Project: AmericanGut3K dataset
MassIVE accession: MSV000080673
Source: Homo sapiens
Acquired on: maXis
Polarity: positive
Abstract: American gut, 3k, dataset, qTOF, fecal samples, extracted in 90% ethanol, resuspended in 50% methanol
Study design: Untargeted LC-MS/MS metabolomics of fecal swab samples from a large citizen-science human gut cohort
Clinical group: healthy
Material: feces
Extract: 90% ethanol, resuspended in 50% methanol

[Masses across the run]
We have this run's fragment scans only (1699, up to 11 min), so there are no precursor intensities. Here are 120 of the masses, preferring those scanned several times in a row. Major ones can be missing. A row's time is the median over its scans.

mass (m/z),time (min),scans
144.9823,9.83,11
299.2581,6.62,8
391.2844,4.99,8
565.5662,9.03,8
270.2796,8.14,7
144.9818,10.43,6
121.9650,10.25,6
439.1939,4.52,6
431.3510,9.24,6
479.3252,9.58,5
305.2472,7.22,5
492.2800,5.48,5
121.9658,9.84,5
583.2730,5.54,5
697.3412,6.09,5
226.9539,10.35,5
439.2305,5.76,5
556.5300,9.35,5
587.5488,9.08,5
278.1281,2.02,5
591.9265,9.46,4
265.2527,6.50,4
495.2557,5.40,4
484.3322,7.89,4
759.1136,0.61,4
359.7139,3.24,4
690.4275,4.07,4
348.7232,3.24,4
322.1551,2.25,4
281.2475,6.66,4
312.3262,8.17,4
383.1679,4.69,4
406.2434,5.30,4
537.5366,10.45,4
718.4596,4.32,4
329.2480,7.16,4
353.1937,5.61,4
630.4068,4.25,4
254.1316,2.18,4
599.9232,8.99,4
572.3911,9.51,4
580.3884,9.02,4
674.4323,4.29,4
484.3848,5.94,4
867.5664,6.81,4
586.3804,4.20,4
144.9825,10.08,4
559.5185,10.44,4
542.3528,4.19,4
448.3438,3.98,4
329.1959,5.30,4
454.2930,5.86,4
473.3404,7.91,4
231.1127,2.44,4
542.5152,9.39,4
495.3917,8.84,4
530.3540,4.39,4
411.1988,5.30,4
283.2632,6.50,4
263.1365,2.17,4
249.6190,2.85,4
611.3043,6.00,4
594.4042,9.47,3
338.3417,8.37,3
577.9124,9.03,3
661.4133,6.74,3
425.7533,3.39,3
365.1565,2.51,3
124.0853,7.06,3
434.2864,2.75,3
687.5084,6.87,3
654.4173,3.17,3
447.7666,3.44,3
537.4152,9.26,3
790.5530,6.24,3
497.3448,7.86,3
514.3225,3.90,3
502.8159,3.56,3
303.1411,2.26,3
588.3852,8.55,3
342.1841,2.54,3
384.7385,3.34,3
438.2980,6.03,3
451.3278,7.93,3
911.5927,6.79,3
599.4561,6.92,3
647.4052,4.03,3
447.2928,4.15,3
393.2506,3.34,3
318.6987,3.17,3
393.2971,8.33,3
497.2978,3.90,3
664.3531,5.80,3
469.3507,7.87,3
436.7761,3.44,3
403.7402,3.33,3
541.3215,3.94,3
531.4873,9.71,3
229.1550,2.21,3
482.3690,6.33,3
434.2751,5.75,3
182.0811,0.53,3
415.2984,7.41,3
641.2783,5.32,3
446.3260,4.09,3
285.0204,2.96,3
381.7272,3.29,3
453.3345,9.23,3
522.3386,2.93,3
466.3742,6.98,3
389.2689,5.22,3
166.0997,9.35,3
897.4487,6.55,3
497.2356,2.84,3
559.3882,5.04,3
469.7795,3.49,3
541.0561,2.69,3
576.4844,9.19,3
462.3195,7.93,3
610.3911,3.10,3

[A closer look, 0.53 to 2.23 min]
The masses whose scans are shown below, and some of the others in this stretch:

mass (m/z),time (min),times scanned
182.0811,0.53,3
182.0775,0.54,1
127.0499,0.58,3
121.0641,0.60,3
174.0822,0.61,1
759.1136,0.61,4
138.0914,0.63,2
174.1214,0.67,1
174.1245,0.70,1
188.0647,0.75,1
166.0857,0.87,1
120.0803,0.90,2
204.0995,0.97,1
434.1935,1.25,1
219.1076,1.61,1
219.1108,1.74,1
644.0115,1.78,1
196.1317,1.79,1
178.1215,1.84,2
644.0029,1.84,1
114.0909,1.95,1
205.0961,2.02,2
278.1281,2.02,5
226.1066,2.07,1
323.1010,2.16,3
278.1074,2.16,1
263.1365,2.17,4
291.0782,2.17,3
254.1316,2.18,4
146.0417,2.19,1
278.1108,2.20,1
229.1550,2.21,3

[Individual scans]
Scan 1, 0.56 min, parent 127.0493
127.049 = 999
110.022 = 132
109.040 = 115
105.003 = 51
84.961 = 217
Ion formula probably C5H7N2O2+. This scan alone may not settle the call.

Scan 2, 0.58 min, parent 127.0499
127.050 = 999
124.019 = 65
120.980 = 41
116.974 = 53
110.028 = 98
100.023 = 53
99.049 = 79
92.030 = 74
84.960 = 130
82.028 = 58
Ion C5H7N2O2+, likely [M+H]+ of C5H6N2O2; structure open.

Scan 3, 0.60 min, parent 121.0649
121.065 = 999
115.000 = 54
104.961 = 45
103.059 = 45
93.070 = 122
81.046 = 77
The ion is C8H9O+.

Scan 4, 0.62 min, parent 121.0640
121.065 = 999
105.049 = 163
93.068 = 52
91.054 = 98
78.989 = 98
The ion is C8H9O+. This scan alone may not settle the call.

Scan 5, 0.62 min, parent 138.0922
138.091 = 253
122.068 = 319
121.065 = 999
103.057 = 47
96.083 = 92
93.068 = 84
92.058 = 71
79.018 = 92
Ion formula probably C8H12NO+. This scan alone may not settle the call. Estimated probability 0.81.
Peak formulas, by exact mass: m/z 79.018 C5H3O+ (loss of C3H9N); m/z 121.065 C8H9O+ (loss of NH3); m/z 138.091 precursor

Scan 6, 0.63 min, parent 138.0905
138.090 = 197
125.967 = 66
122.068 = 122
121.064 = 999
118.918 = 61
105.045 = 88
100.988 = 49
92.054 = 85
Ion formula probably C8H12NO+. This scan alone may not settle the call. Estimated probability 0.86.
Peak formulas, by exact mass: m/z 121.064 C8H9O+ (loss of NH3); m/z 138.090 precursor

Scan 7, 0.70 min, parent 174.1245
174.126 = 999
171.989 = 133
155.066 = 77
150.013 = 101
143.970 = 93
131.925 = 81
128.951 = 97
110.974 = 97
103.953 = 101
Ion formula probably C7H16N3O2+. This scan alone may not settle the call.

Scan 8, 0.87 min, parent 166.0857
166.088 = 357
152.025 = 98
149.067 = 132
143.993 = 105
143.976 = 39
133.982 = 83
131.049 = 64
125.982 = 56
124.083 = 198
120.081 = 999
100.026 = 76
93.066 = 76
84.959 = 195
The ion is C9H12NO2+. Estimated probability 1.00.
Ranked candidates: Cinnamic acid, O=C(O)C=Cc1ccccc1 as [M+NH4]+: 0.20; Phenylalanine, NC(Cc1ccccc1)C(=O)O as [M+H]+: 0.06; something else: 0.74
Peak formulas, by exact mass: m/z 120.081 C8H10N+ (loss of CH2O2); m/z 131.049 C9H7O+ (loss of H2O + NH3)

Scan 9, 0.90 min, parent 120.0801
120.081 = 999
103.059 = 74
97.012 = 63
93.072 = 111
Ion formula probably C8H10N+.

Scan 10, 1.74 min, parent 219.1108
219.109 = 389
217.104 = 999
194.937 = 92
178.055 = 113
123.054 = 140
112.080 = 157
Ion formula probably C10H16N2NaO2+. This ion alone may not settle the call.

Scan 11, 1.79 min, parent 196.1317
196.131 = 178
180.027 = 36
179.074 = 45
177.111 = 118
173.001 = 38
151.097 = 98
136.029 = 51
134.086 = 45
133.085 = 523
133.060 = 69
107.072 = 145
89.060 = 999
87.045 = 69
Ion formula probably C11H18NO2+. This ion alone may not settle the call. Estimated probability 0.70.
Peak formulas, by exact mass: m/z 87.045 C4H7O2+; m/z 107.072 C7H9N+•

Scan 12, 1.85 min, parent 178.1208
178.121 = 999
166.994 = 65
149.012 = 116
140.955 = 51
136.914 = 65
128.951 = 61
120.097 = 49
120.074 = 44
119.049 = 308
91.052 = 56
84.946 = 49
Ion formula probably C9H17NNaO+. This scan alone may not settle the call.

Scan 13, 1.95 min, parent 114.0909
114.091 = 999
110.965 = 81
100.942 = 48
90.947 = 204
Ion formula probably C6H12NO+.

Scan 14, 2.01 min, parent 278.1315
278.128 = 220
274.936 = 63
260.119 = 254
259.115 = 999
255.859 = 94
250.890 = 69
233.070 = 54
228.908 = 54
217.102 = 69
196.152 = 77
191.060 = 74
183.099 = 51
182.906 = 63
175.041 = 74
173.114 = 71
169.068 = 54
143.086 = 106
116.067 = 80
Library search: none. Tentative formulas, best first: C14H20N3OS+ 0.15. Small ions: 143.086 C11H11+.

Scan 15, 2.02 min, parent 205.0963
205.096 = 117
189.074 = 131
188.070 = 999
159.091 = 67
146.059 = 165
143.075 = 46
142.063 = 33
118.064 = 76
[M+H]+ of C11H12N2O2, probably Tryptophan, NC(Cc1c[nH]c2ccccc12)C(=O)O. This scan alone may not settle the call. Estimated probability 0.76.
Ranked candidates for C11H12N2O2 [M+H]+: Tryptophan, NC(Cc1c[nH]c2ccccc12)C(=O)O: 0.76; something else: 0.24
Peak formulas, by exact mass: m/z 118.064 C8H8N+ (*c1c[nH]c2ccccc12); m/z 146.059 C9H8NO+ (loss of C2H5NO); m/z 159.091 C10H11N2+ tryptophan immonium; m/z 188.070 C11H10NO2+ (loss of NH3); m/z 205.096 precursor

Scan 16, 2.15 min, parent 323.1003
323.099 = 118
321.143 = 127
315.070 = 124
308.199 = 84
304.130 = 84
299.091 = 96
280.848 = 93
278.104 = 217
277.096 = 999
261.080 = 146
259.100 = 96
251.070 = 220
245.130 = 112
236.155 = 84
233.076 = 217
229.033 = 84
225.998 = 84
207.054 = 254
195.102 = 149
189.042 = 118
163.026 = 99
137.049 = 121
Ion formula probably C18H15N2O4+. This scan alone may not settle the call. Estimated probability 0.72.
Peak formulas, by exact mass: m/z 189.042 C10H7NO3+•; m/z 207.054 C13H7N2O+; m/z 251.070 C16H11O3+ (loss of C2H4N2O); m/z 261.080 C17H11NO2+•; m/z 277.096 C17H13N2O2+ (loss of CH2O2); m/z 278.104 C17H14N2O2+•; m/z 323.099 precursor

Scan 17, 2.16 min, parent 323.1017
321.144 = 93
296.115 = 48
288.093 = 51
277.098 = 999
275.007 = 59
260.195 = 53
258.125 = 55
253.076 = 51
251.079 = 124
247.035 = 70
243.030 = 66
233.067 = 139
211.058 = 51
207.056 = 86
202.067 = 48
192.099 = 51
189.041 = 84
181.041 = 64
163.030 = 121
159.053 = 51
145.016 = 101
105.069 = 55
Ion formula probably C18H15N2O4+. This scan alone may not settle the call. Estimated probability 0.78.
Peak formulas, by exact mass: m/z 105.069 C8H9+; m/z 207.056 C13H7N2O+; m/z 233.067 C12H11NO4+•; m/z 277.098 C17H13N2O2+ (loss of CH2O2)

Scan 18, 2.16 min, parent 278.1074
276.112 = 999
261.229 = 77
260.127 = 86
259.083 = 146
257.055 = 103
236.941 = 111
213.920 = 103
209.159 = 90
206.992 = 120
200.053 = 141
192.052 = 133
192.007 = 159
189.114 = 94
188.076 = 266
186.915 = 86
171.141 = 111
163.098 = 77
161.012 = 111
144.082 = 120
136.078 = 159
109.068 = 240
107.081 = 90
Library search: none. No confident formula. Small ions: 144.082 C10H10N+, 107.081 C3H11N2O2+.

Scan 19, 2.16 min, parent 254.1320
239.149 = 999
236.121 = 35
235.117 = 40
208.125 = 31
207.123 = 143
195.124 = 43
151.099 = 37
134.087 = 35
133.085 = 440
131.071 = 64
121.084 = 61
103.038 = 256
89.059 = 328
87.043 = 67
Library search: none. No confident formula. Small ions: 87.043 C4H7O2+.

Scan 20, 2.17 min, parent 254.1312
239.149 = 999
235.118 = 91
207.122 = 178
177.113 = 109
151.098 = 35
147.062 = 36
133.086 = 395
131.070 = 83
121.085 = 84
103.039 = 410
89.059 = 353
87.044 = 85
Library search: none. No confident formula.

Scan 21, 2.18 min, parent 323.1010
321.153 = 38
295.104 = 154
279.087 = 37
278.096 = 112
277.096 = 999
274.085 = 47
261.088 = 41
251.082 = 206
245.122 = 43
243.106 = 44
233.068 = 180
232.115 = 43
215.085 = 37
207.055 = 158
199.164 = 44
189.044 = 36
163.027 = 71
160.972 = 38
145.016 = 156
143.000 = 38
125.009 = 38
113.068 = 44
Ion formula probably C18H15N2O4+. This scan alone may not settle the call. Estimated probability 0.77.
Peak formulas, by exact mass: m/z 207.055 C13H7N2O+; m/z 233.068 C12H11NO4+•; m/z 251.082 C15H11N2O2+ (loss of C3H4O2); m/z 277.096 C17H13N2O2+ (loss of CH2O2)

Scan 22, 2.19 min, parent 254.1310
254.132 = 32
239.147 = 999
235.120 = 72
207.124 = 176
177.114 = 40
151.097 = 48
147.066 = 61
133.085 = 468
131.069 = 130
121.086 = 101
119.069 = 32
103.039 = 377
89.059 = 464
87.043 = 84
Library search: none. No confident formula.

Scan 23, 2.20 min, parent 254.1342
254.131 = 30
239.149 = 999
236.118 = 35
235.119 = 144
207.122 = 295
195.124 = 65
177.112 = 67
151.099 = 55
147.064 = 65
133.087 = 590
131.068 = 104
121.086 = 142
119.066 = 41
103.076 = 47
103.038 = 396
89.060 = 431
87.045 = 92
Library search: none. No confident formula. Small ions: 121.086 C5H13O3+, 103.038 C4H7O3+, 89.060 C4H9O2+, 87.045 C4H7O2+. Commonly read as 89.060 (polyethylene glycol unit), though other structures fit.

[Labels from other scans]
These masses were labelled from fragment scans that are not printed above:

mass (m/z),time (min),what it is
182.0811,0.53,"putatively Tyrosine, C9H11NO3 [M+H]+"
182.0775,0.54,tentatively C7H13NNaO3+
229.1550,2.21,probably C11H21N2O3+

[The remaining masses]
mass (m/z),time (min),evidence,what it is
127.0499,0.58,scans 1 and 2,probably C5H6N2O2 [M+H]+
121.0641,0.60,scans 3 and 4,probably C8H9O+
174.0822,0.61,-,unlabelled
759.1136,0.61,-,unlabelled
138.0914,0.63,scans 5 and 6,tentatively C8H12NO+
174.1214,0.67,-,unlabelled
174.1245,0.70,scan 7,tentatively C7H16N3O2+
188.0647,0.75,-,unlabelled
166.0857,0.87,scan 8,C9H12NO2+
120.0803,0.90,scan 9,tentatively C8H10N+
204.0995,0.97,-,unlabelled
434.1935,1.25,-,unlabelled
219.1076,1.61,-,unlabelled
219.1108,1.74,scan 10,tentatively C10H16N2NaO2+
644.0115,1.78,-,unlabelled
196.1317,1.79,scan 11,tentatively C11H18NO2+
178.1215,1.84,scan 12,tentatively C9H17NNaO+
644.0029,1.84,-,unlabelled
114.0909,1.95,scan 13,tentatively C6H12NO+
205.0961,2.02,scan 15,"likely Tryptophan, C11H12N2O2 [M+H]+"
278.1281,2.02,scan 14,unlabelled
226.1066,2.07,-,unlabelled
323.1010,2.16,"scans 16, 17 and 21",tentatively C18H15N2O4+
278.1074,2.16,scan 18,unlabelled
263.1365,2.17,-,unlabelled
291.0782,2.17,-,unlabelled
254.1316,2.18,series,"probably a PEG-type polymer or detergent, in a series 44.026 Da apart in neutral mass"
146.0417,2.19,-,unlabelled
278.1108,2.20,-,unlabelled